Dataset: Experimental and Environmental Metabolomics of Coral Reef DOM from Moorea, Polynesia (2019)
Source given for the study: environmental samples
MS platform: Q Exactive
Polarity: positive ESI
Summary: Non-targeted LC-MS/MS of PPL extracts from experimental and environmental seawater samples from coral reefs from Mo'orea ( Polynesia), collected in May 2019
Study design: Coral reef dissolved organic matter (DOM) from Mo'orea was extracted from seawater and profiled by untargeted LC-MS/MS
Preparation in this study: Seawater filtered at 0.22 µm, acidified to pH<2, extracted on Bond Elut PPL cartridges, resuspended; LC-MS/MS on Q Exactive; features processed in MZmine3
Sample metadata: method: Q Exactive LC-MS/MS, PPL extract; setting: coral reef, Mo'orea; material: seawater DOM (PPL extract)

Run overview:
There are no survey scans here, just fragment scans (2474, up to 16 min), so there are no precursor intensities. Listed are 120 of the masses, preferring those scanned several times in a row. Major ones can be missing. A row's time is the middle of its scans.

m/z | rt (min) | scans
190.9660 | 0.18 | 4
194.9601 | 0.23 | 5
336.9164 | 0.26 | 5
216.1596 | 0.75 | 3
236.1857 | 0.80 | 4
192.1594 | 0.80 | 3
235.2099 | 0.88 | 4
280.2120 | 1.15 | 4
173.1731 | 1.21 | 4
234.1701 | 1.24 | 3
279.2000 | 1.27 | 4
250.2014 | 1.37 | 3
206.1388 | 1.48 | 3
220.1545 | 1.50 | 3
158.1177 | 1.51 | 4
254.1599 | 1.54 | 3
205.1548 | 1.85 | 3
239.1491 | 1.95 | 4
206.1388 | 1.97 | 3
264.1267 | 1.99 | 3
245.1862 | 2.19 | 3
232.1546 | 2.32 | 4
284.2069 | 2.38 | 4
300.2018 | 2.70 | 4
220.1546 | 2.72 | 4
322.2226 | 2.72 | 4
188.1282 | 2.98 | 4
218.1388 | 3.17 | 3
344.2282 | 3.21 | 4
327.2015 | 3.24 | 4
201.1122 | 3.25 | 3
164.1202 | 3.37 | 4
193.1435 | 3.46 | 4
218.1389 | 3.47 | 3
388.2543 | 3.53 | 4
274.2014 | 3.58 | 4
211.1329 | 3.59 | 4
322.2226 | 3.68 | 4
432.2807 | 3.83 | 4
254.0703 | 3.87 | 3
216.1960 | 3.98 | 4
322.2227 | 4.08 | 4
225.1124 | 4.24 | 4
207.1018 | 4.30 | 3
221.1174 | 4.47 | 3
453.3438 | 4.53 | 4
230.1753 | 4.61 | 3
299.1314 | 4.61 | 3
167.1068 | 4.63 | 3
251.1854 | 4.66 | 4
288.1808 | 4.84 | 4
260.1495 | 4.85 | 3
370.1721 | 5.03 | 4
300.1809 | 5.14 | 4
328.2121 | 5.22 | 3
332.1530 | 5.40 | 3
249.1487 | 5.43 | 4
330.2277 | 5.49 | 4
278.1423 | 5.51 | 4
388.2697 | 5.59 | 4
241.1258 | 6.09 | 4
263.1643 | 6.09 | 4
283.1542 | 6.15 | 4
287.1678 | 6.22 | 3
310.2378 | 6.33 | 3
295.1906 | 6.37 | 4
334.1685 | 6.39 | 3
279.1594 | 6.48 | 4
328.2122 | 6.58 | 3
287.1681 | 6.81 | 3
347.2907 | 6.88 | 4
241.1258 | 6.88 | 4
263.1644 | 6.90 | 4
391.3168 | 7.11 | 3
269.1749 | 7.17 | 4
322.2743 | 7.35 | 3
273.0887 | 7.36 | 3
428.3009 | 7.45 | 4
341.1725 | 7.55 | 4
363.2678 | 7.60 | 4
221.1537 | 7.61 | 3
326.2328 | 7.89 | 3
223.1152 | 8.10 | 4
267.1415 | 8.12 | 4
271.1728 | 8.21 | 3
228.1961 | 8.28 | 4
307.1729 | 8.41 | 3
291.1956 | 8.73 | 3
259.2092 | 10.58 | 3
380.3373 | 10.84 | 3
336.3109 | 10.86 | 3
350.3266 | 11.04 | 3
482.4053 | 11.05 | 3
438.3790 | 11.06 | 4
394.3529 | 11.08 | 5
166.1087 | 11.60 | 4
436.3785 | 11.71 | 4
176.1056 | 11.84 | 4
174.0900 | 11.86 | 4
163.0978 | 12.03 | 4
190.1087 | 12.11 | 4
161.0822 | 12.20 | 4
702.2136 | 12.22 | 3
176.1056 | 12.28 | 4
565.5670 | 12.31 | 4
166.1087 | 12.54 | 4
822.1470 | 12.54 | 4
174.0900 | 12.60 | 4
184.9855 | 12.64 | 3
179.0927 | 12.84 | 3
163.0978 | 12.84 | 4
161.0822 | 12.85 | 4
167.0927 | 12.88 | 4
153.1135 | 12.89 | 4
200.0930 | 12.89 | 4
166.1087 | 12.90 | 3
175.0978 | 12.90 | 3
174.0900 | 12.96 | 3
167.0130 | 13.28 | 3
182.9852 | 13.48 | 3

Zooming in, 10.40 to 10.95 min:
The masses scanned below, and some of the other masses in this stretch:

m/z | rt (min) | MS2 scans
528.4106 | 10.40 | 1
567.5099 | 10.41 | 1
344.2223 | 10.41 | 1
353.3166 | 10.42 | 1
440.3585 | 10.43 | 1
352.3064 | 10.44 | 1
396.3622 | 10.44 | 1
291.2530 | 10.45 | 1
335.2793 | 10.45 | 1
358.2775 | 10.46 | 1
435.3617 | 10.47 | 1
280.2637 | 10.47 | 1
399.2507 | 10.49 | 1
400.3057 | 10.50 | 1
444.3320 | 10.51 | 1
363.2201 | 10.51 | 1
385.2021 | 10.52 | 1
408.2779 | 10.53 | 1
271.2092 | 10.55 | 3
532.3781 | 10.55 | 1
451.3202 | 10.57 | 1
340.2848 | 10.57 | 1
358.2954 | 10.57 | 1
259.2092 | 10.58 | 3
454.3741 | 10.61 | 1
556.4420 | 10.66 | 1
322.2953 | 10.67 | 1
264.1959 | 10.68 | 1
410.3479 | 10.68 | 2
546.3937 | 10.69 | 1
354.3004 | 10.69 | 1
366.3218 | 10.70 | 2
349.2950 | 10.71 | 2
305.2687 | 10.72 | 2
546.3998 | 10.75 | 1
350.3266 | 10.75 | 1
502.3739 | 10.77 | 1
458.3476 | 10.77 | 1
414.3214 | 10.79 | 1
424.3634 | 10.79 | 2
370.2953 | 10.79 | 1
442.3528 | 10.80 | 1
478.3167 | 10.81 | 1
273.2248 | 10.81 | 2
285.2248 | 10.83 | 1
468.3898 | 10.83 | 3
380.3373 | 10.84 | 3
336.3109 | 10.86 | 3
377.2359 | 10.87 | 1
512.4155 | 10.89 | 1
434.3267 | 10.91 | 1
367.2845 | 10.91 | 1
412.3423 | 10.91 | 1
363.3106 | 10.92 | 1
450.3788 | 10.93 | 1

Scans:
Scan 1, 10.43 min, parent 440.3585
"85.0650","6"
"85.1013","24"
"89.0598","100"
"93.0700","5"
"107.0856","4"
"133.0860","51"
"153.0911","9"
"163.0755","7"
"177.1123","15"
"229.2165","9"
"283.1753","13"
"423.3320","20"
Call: Likely formula C22H46O7 ([M+NH4]+, ion C22H50NO7+). (p = 0.97). Likely class: Organooxygen compounds.
Peak assignments:
  85.0650 = C5H9O+
  85.1013 = C6H13+
  89.0598 = C4H9O2+
  93.0700 = C7H9+
  107.0856 = C8H11+
  133.0860 = C6H13O3+
  153.0911 = C9H13O2+
  163.0755 = C10H11O2+
  177.1123 = C8H17O4+
  229.2165 = C14H29O2+
  283.1753 = C12H27O7+
  423.3320 = C22H47O7+ (loss of NH3)
Ranked candidates for C22H46O7 [M+NH4]+:
  0.45 CCCCCCCCCCOCCOCCOCCOCCOCCOCCO
  0.06 CC(C)CCCCCCCOCCOCCOCCOCCOCCOCCO
  0.49 other

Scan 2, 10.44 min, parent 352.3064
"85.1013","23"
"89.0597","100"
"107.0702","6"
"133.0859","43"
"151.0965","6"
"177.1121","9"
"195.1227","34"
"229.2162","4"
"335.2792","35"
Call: Likely formula C18H38O5 ([M+NH4]+, ion C18H42NO5+). (p = 0.99). Likely class: Organooxygen compounds.
Peak assignments:
  85.1013 = C6H13+
  107.0702 = C4H11O3+
  151.0965 = C6H15O4+
  195.1227 = C8H19O5+
  335.2792 = C18H39O5+ (loss of NH3)
Ranked candidates for C18H38O5 [M+NH4]+:
  0.37 2-[2-[2-(2-decoxyethoxy)ethoxy]ethoxy]ethanol, CCCCCCCCCCOCCOCCOCCOCCO
  0.05 2-[2-[2-[2-(8-methylnonoxy)ethoxy]ethoxy]ethoxy]ethanol, CC(C)CCCCCCCOCCOCCOCCOCCO
  0.58 other

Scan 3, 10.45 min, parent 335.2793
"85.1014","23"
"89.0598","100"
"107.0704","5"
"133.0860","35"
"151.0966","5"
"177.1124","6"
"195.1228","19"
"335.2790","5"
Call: Elutes with scan 2, and together they fit one molecule, C18H38O5, as [M+NH4]+ there and [M+H]+ here. That would make the ion C18H39O5+.
Peak assignments:
  107.0704 = C4H11O3+
  151.0966 = C6H15O4+
  195.1228 = C8H19O5+
  335.2790 = precursor

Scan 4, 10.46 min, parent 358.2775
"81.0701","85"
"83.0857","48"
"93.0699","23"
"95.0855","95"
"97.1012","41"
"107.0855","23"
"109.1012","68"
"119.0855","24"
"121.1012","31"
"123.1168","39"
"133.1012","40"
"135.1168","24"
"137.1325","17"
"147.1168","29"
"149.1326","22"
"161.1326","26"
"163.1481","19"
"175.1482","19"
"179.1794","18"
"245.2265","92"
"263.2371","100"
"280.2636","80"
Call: Best formula C20H39NO2S as [M+H]+; not identified further.
Peak assignments:
  81.0701 = C6H9+
  83.0857 = C6H11+
  93.0699 = C7H9+
  95.0855 = C7H11+
  97.1012 = C7H13+
  107.0855 = C8H11+
  109.1012 = C8H13+
  119.0855 = C9H11+
  121.1012 = C9H13+
  123.1168 = C9H15+
  133.1012 = C10H13+
  135.1168 = C10H15+
  137.1325 = C10H17+
  147.1168 = C11H15+
  149.1326 = C11H17+
  161.1326 = C12H17+
  163.1481 = C12H19+
  175.1482 = C13H19+
  179.1794 = C13H23+
  245.2265 = C18H29+
  263.2371 = C18H31O+
  280.2636 = C18H34NO+ (loss of C2H6OS)

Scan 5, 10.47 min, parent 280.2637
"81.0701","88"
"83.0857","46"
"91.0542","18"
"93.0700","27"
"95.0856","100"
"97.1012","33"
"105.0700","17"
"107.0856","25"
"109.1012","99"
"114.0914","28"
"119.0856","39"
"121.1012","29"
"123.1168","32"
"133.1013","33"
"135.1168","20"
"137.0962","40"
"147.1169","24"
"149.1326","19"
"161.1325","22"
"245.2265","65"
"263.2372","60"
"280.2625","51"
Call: Composition C18H34NO+; not identified further. (p = 0.99).
Peak assignments:
  81.0701 = C6H9+
  83.0857 = C6H11+
  91.0542 = C7H7+
  93.0700 = C7H9+
  95.0856 = C7H11+
  97.1012 = C7H13+
  105.0700 = C8H9+
  107.0856 = C8H11+
  109.1012 = C8H13+
  114.0914 = C6H12NO+
  119.0856 = C9H11+
  121.1012 = C9H13+
  123.1168 = C9H15+
  133.1013 = C10H13+
  135.1168 = C10H15+
  137.0962 = C9H13O+
  147.1169 = C11H15+
  149.1326 = C11H17+
  245.2265 = C18H29+ (loss of H2O + NH3)
  263.2372 = C18H31O+ (loss of NH3)
  280.2625 = precursor

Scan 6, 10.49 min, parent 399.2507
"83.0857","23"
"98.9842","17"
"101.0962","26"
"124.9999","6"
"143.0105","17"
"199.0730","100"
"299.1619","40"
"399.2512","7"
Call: C18H39O7P, seen as [M+H]+. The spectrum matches Tri(butoxyethyl)phosphate, CCCCOCCOP(=O)(OCCOCCCC)OCCOCCCC (MSI level 2). (Organic acids and derivatives > Organic phosphoric acids and derivatives).
Peak assignments:
  83.0857 = C6H11+
  98.9842 = H4O4P+
  101.0962 = C6H13O+ (*CCOCCCC)
  124.9999 = C2H6O4P+
  143.0105 = C2H8O5P+
  199.0730 = C6H16O5P+
  299.1619 = C12H28O6P+ (*OP(=O)(OCCOCCCC)OCCOCCCC)
  399.2512 = precursor

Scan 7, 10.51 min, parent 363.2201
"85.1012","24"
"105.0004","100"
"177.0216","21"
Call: Likely formula C18H34O5S ([M+H]+, ion C18H35O5S+). (p = 0.98). Likely class: Carboxylic acids and derivatives.
Peak assignments:
  85.1012 = C6H13+
  105.0004 = C3H5O2S+
  177.0216 = C6H9O4S+
Ranked candidates for C18H34O5S [M+H]+:
  0.12 CCCCCCCCCCCCOC(=O)CCS(=O)CCC(=O)O (in silico)
  0.88 other

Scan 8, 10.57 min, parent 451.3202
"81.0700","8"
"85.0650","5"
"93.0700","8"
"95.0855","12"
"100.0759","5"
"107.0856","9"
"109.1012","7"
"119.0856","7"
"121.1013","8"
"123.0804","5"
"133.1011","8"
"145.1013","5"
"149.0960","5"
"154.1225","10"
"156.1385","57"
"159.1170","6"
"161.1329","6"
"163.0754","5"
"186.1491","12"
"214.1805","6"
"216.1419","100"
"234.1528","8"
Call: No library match. Candidate ion formulas, none certain: C22H47N2O5S+, score 0.18. Fragments with one fitting formula: 161.1329 C12H17+, 159.1170 C12H15+, 156.1385 C9H18NO+, 154.1225 C9H16NO+, 145.1013 C11H13+, 133.1011 C10H13+, 123.0804 C8H11O+, 121.1013 C9H13+, 119.0856 C9H11+, 109.1012 C8H13+, 107.0856 C8H11+, 100.0759 C5H10NO+, 95.0855 C7H11+, 93.0700 C7H9+, 85.0650 C5H9O+, 81.0700 C6H9+.

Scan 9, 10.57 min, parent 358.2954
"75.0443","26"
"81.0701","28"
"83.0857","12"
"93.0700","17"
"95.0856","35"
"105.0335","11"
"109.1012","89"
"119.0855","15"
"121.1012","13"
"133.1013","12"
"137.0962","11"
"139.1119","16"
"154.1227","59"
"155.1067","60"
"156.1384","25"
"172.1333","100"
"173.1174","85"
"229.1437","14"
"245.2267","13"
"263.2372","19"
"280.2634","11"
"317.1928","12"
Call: Composition C20H40NO4+; not identified further. (p = 0.93).
Peak assignments:
  75.0443 = C3H7O2+
  81.0701 = C6H9+
  83.0857 = C6H11+
  93.0700 = C7H9+
  95.0856 = C7H11+
  105.0335 = C7H5O+
  109.1012 = C8H13+
  119.0855 = C9H11+
  121.1012 = C9H13+
  133.1013 = C10H13+
  137.0962 = C9H13O+
  139.1119 = C9H15O+
  154.1227 = C9H16NO+
  155.1067 = C9H15O2+
  156.1384 = C9H18NO+
  172.1333 = C9H18NO2+
  173.1174 = C9H17O3+
  229.1437 = C12H21O4+
  245.2267 = C18H29+
  263.2372 = C18H31O+
  280.2634 = C18H34NO+ (loss of C2H6O3)

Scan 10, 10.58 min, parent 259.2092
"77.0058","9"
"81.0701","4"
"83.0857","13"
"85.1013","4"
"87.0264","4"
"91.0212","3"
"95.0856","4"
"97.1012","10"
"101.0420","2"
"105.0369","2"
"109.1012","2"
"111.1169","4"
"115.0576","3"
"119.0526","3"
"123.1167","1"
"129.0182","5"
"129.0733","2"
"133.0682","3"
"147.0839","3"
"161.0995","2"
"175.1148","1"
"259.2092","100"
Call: Likely formula C15H30OS ([M+H]+, ion C15H31OS+). (p = 0.92).
Peak assignments:
  77.0058 = C2H5OS+
  81.0701 = C6H9+
  83.0857 = C6H11+
  85.1013 = C6H13+
  87.0264 = C4H7S+
  91.0212 = C3H7OS+
  95.0856 = C7H11+
  97.1012 = C7H13+
  101.0420 = C5H9S+
  105.0369 = C4H9OS+
  109.1012 = C8H13+
  111.1169 = C8H15+
  115.0576 = C6H11S+
  119.0526 = C5H11OS+
  123.1167 = C9H15+
  129.0733 = C7H13S+
  133.0682 = C6H13OS+
  147.0839 = C7H15OS+
  161.0995 = C8H17OS+ (loss of C7H14)
  175.1148 = C9H19OS+ (loss of C6H12)
  259.2092 = precursor

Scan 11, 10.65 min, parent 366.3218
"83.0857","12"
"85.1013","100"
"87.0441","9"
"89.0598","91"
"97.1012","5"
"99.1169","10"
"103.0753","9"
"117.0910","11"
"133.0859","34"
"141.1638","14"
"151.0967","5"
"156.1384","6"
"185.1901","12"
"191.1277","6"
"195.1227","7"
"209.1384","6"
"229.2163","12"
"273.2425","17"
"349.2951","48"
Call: Likely formula C19H40O5 ([M+NH4]+, ion C19H44NO5+). (p = 0.98). Likely class: Organooxygen compounds.
Peak assignments:
  83.0857 = C6H11+
  85.1013 = C6H13+
  87.0441 = C4H7O2+
  97.1012 = C7H13+
  99.1169 = C7H15+
  103.0753 = C5H11O2+
  117.0910 = C6H13O2+
  141.1638 = C10H21+
  151.0967 = C6H15O4+
  156.1384 = C9H18NO+
  185.1901 = C12H25O+
  191.1277 = C9H19O4+
  195.1227 = C8H19O5+
  209.1384 = C9H21O5+
  273.2425 = C16H33O3+
  349.2951 = C19H41O5+ (loss of NH3)

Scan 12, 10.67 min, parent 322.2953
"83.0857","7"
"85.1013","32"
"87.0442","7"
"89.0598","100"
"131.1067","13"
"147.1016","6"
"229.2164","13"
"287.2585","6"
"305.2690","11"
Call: Likely formula C17H36O4 ([M+NH4]+, ion C17H40NO4+). (p = 0.99). Likely class: Organooxygen compounds.
Peak assignments:
  83.0857 = C6H11+
  85.1013 = C6H13+
  87.0442 = C4H7O2+
  131.1067 = C7H15O2+
  147.1016 = C7H15O3+
  229.2164 = C14H29O2+
  287.2585 = C17H35O3+ (loss of H2O + NH3)
  305.2690 = C17H37O4+ (loss of NH3)
Ranked candidates for C17H36O4 [M+NH4]+:
  0.16 CCCCCCCCCCOCCOCCOCC(C)O (in silico)
  0.84 other

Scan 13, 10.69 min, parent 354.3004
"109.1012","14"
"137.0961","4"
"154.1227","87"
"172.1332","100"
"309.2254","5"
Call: Composition C21H40NO3+; not identified further. (p = 1.00).
Peak assignments:
  109.1012 = C8H13+
  137.0961 = C9H13O+
  154.1227 = C9H16NO+
  172.1332 = C9H18NO2+

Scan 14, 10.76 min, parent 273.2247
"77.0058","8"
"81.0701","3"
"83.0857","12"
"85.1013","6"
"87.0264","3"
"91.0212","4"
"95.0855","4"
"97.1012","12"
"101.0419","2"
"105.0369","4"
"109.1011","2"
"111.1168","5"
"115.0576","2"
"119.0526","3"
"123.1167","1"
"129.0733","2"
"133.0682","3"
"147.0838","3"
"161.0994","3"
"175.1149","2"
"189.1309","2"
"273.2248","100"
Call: Likely formula C16H32OS ([M+H]+, ion C16H33OS+). (p = 0.90).
Peak assignments:
  77.0058 = C2H5OS+
  81.0701 = C6H9+
  83.0857 = C6H11+
  85.1013 = C6H13+
  87.0264 = C4H7S+
  91.0212 = C3H7OS+
  95.0855 = C7H11+
  97.1012 = C7H13+
  101.0419 = C5H9S+
  105.0369 = C4H9OS+
  109.1011 = C8H13+
  111.1168 = C8H15+
  115.0576 = C6H11S+
  119.0526 = C5H11OS+
  123.1167 = C9H15+
  129.0733 = C7H13S+
  133.0682 = C6H13OS+
  147.0838 = C7H15OS+
  161.0994 = C8H17OS+
  175.1149 = C9H19OS+ (loss of C7H14)
  189.1309 = C10H21OS+ (loss of C6H12)
  273.2248 = precursor

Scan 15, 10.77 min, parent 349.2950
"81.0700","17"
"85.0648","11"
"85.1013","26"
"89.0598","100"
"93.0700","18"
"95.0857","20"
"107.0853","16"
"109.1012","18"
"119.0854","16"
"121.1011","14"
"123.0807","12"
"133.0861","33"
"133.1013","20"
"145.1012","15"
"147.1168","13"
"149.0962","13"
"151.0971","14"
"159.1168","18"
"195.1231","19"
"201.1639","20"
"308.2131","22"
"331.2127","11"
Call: Comes out with scan 11, and together they fit one molecule, C19H40O5, as [M+NH4]+ there and [M+H]+ here. The ion is then C19H41O5+.
Peak assignments:
  81.0700 = C6H9+
  85.0648 = C5H9O+
  85.1013 = C6H13+
  93.0700 = C7H9+
  95.0857 = C7H11+
  107.0853 = C8H11+
  109.1012 = C8H13+
  119.0854 = C9H11+
  121.1011 = C9H13+
  123.0807 = C8H11O+
  133.1013 = C10H13+
  145.1012 = C11H13+
  147.1168 = C11H15+
  149.0962 = C10H13O+
  151.0971 = C6H15O4+
  159.1168 = C12H15+
  195.1231 = C8H19O5+
Ranked candidates for C19H40O5 [M+H]+:
  0.54 2-[2-[2-(2-undecoxyethoxy)ethoxy]ethoxy]ethanol, CCCCCCCCCCCOCCOCCOCCOCCO
  0.05 2-[2-[2-[2-(3-methyldecoxy)ethoxy]ethoxy]ethoxy]ethanol, CCCCCCCC(C)CCOCCOCCOCCOCCO
  0.41 other

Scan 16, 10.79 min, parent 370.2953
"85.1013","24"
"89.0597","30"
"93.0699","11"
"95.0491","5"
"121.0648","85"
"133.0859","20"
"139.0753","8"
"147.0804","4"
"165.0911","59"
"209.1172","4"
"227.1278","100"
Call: Likely formula C21H36O4 ([M+NH4]+, ion C21H40NO4+). (p = 0.99). Likely class: Phenol ethers.
Peak assignments:
  85.1013 = C6H13+
  93.0699 = C7H9+
  95.0491 = C6H7O+
  121.0648 = C8H9O+
  139.0753 = C8H11O2+
  147.0804 = C10H11O+
  165.0911 = C10H13O2+
  227.1278 = C12H19O4+
Ranked candidates for C21H36O4 [M+NH4]+:
  0.29 CCCCCCC(C)(C)c1ccc(OCCOCCOCCO)cc1
  0.71 other

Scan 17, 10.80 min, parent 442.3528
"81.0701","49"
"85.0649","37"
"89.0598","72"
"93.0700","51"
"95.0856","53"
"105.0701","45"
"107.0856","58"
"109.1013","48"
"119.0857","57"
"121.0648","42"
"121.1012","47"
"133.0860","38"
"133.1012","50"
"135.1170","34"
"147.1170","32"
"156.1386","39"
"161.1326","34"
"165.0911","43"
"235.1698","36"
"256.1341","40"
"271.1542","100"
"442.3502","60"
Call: Composition C25H48NO5+; not identified further. (p = 0.97).
Peak assignments:
  81.0701 = C6H9+
  85.0649 = C5H9O+
  93.0700 = C7H9+
  95.0856 = C7H11+
  105.0701 = C8H9+
  107.0856 = C8H11+
  109.1013 = C8H13+
  119.0857 = C9H11+
  121.0648 = C8H9O+
  121.1012 = C9H13+
  133.1012 = C10H13+
  135.1170 = C10H15+
  147.1170 = C11H15+
  156.1386 = C9H18NO+
  161.1326 = C12H17+
  165.0911 = C10H13O2+
  235.1698 = C15H23O2+
  271.1542 = C14H23O5+
  442.3502 = precursor

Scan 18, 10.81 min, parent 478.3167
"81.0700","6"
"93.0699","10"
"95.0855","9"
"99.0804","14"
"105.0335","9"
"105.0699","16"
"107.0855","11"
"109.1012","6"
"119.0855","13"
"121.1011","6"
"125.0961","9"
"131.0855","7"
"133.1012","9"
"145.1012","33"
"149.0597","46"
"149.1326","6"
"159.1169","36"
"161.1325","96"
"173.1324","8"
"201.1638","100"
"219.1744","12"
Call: Composition C27H44NO6+; not identified further. (p = 1.00). Likely class: Prenol lipids.
Peak assignments:
  81.0700 = C6H9+
  93.0699 = C7H9+
  95.0855 = C7H11+
  99.0804 = C6H11O+
  105.0335 = C7H5O+
  105.0699 = C8H9+
  107.0855 = C8H11+
  109.1012 = C8H13+
  119.0855 = C9H11+
  121.1011 = C9H13+
  125.0961 = C8H13O+
  131.0855 = C10H11+
  133.1012 = C10H13+
  145.1012 = C11H13+
  149.0597 = C9H9O2+
  149.1326 = C11H17+
  159.1169 = C12H15+
  161.1325 = C12H17+
  173.1324 = C13H17+
  201.1638 = C15H21+
  219.1744 = C15H23O+

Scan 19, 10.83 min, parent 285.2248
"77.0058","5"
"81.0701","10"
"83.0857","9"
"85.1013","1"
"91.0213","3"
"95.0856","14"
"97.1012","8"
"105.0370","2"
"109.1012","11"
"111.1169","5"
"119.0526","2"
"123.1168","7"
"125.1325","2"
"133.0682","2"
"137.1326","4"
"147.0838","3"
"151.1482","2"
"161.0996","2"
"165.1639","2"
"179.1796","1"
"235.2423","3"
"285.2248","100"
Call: Likely formula C17H32OS ([M+H]+, ion C17H33OS+). (p = 0.91).
Peak assignments:
  77.0058 = C2H5OS+
  81.0701 = C6H9+
  83.0857 = C6H11+
  85.1013 = C6H13+
  91.0213 = C3H7OS+
  95.0856 = C7H11+
  97.1012 = C7H13+
  105.0370 = C4H9OS+
  109.1012 = C8H13+
  111.1169 = C8H15+
  119.0526 = C5H11OS+
  123.1168 = C9H15+
  125.1325 = C9H17+
  133.0682 = C6H13OS+
  137.1326 = C10H17+
  147.0838 = C7H15OS+
  151.1482 = C11H19+
  161.0996 = C8H17OS+
  165.1639 = C12H21+
  179.1796 = C13H23+
  235.2423 = C17H31+ (loss of H2OS)
  285.2248 = precursor

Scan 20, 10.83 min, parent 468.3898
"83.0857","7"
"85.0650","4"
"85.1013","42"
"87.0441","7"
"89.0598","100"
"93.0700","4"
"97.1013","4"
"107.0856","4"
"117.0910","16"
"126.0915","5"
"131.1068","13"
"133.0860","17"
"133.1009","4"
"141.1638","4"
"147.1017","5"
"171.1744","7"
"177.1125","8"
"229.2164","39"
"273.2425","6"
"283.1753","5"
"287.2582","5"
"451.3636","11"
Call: Likely formula C24H50O7 ([M+NH4]+, ion C24H54NO7+). (p = 0.96). Likely class: Organooxygen compounds.
Peak assignments:
  83.0857 = C6H11+
  85.0650 = C5H9O+
  85.1013 = C6H13+
  87.0441 = C4H7O2+
  93.0700 = C7H9+
  97.1013 = C7H13+
  107.0856 = C8H11+
  117.0910 = C6H13O2+
  131.1068 = C7H15O2+
  133.1009 = C10H13+
  141.1638 = C10H21+
  147.1017 = C7H15O3+
  171.1744 = C11H23O+
  229.2164 = C14H29O2+
  283.1753 = C12H27O7+
  451.3636 = C24H51O7+ (loss of NH3)

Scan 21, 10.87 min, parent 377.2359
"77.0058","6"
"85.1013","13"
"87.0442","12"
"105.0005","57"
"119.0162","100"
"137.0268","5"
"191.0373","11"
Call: Likely formula C19H36O5S ([M+H]+, ion C19H37O5S+). (p = 0.92). Likely class: Carboxylic acids and derivatives.
Peak assignments:
  77.0058 = C2H5OS+
  85.1013 = C6H13+
  87.0442 = C4H7O2+
  105.0005 = C3H5O2S+
  119.0162 = C4H7O2S+
  137.0268 = C4H9O3S+
  191.0373 = C7H11O4S+

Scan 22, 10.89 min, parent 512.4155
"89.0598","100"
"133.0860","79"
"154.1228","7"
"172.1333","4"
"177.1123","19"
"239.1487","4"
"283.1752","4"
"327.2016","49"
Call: Likely formula C26H54O8 ([M+NH4]+, ion C26H58NO8+). (p = 0.94).
Peak assignments:
  89.0598 = C4H9O2+
  133.0860 = C6H13O3+
  154.1228 = C9H16NO+
  172.1333 = C9H18NO2+
  177.1123 = C8H17O4+
  239.1487 = C10H23O6+
  283.1752 = C12H27O7+
  327.2016 = C14H31O8+

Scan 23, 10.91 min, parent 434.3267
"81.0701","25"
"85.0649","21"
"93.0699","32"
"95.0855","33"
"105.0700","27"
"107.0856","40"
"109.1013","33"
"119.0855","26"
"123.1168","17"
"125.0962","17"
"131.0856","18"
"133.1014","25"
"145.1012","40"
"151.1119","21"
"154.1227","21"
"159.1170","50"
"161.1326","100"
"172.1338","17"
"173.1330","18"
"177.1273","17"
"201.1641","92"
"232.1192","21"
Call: Composition C26H44NO4+; not identified further. (p = 1.00).
Peak assignments:
  81.0701 = C6H9+
  85.0649 = C5H9O+
  93.0699 = C7H9+
  95.0855 = C7H11+
  105.0700 = C8H9+
  107.0856 = C8H11+
  109.1013 = C8H13+
  119.0855 = C9H11+
  123.1168 = C9H15+
  125.0962 = C8H13O+
  131.0856 = C10H11+
  133.1014 = C10H13+
  145.1012 = C11H13+
  151.1119 = C10H15O+
  154.1227 = C9H16NO+
  159.1170 = C12H15+
  161.1326 = C12H17+
  172.1338 = C9H18NO2+
  173.1330 = C13H17+
  177.1273 = C12H17O+
  201.1641 = C15H21+

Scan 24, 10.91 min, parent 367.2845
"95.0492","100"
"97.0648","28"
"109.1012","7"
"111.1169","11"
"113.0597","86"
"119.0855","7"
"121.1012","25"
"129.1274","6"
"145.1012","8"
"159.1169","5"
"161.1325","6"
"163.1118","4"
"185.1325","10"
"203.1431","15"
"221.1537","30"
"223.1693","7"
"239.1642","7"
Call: Composition C22H39O4+; not identified further. (p = 0.95).
Peak assignments:
  95.0492 = C6H7O+
  97.0648 = C6H9O+
  109.1012 = C8H13+
  111.1169 = C8H15+
  113.0597 = C6H9O2+
  119.0855 = C9H11+
  121.1012 = C9H13+
  129.1274 = C8H17O+
  145.1012 = C11H13+
  159.1169 = C12H15+
  161.1325 = C12H17+
  163.1118 = C11H15O+
  185.1325 = C14H17+
  221.1537 = C14H21O2+
  223.1693 = C14H23O2+
  239.1642 = C14H23O3+

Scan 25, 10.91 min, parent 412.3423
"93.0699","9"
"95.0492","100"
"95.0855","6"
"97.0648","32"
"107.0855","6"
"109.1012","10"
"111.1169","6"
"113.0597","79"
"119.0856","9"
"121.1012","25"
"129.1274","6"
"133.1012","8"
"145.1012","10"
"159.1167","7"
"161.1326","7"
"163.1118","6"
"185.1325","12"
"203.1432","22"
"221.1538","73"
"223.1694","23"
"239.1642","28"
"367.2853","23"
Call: Composition C24H46NO4+; not identified further. (p = 0.92).
Peak assignments:
  93.0699 = C7H9+
  95.0492 = C6H7O+
  95.0855 = C7H11+
  97.0648 = C6H9O+
  107.0855 = C8H11+
  109.1012 = C8H13+
  111.1169 = C8H15+
  113.0597 = C6H9O2+
  119.0856 = C9H11+
  121.1012 = C9H13+
  129.1274 = C8H17O+
  133.1012 = C10H13+
  145.1012 = C11H13+
  159.1167 = C12H15+
  161.1326 = C12H17+
  163.1118 = C11H15O+
  185.1325 = C14H17+
  203.1432 = C14H19O+
  221.1538 = C14H21O2+
  223.1694 = C14H23O2+
  239.1642 = C14H23O3+
  367.2853 = C22H39O4+ (loss of C2H7N)

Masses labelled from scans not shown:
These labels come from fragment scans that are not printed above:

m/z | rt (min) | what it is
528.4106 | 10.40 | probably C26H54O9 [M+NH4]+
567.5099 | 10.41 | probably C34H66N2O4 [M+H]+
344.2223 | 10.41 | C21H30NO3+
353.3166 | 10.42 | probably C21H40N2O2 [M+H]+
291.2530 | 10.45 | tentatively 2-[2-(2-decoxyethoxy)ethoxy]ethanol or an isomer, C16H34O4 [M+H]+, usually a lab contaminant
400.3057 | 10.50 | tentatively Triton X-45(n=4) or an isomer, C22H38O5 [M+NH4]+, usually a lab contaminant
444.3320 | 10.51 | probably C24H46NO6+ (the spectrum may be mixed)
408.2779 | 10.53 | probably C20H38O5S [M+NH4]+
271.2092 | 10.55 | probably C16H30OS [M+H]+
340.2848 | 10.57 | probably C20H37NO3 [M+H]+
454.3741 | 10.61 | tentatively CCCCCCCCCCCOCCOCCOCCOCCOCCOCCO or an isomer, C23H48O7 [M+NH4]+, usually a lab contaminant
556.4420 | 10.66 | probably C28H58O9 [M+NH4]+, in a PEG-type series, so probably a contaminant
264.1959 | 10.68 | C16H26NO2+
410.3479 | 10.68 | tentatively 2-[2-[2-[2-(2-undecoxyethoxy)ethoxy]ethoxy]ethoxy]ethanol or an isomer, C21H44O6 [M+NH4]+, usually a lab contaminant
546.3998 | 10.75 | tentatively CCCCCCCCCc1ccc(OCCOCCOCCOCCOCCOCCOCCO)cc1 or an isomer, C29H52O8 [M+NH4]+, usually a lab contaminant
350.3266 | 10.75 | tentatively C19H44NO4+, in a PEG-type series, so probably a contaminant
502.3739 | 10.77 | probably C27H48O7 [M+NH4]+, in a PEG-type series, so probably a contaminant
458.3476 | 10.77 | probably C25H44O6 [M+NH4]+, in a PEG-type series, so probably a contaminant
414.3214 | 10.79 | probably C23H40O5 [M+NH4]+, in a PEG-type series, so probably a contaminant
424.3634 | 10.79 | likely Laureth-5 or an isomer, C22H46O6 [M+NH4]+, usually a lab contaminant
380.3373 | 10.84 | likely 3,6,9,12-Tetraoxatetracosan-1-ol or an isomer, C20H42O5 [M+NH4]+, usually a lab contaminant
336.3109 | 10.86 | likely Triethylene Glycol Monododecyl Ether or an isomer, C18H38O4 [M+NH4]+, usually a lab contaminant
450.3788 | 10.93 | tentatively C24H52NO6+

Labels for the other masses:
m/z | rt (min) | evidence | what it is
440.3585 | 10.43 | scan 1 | probably C22H46O7 [M+NH4]+
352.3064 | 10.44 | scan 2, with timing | probably [M+NH4]+ of the molecule that gives 335.2793 (C18H38O5)
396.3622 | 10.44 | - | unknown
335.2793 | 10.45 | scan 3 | probably C18H38O5 [M+H]+
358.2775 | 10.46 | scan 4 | probably C20H39NO2S [M+H]+
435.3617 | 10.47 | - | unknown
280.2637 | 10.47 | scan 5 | C18H34NO+
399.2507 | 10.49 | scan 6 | putatively Tri(butoxyethyl)phosphate, C18H39O7P [M+H]+, usually a lab contaminant
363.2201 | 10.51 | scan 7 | probably C18H34O5S [M+H]+
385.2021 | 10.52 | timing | probably [M+Na]+ of the molecule that gives 363.2201 (C18H34O5S)
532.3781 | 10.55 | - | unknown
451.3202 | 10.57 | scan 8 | unknown
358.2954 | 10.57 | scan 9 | C20H40NO4+
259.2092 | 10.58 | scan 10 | probably C15H30OS [M+H]+
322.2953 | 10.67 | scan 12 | probably C17H36O4 [M+NH4]+, in a PEG-type series, so probably a contaminant
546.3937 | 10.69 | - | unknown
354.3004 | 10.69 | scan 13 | C21H40NO3+
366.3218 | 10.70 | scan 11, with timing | probably [M+NH4]+ of the molecule that gives 349.2950 (C19H40O5)
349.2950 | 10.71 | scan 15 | probably C19H40O5 [M+H]+
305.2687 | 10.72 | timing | probably [M+H]+ of the molecule that gives 322.2953 (C17H36O4), in a PEG-type series, so probably a contaminant
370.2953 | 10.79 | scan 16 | probably C21H36O4 [M+NH4]+, in a PEG-type series, so probably a contaminant
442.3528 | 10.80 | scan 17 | C25H48NO5+
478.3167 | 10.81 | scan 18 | C27H44NO6+
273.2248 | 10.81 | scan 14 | probably C16H32OS [M+H]+
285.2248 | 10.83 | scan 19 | probably C17H32OS [M+H]+
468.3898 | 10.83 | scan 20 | probably C24H50O7 [M+NH4]+, in a PEG-type series, so probably a contaminant
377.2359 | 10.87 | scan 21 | probably C19H36O5S [M+H]+
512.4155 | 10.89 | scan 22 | probably C26H54O8 [M+NH4]+, in a PEG-type series, so probably a contaminant
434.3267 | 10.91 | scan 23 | C26H44NO4+
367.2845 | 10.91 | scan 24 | C22H39O4+
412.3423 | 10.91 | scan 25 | C24H46NO4+
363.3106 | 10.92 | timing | probably [M+H]+ of the molecule that gives 380.3373 (likely 3,6,9,12-Tetraoxatetracosan-1-ol or an isomer), usually a lab contaminant

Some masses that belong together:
- At 10.45 min, 2 masses probably come from one molecule, C18H38O5: 335.2793 [M+H]+ and 352.3064 [M+NH4]+.
- At 10.51 min, 2 masses probably come from one molecule, C18H34O5S: 363.2201 [M+H]+ and 385.2021 [M+Na]+.
- At 10.67 min, 2 masses probably come from one molecule, C17H36O4, in a PEG-type series, so probably a contaminant: 322.2953 [M+NH4]+ and 305.2687 [M+H]+.
- At 10.71 min, 2 masses probably come from one molecule, C19H40O5: 349.2950 [M+H]+ and 366.3218 [M+NH4]+.
- At 10.84 min, 2 masses probably come from one molecule, likely 3,6,9,12-Tetraoxatetracosan-1-ol or an isomer (C20H42O5), usually a lab contaminant: 380.3373 [M+NH4]+ and 363.3106 [M+H]+.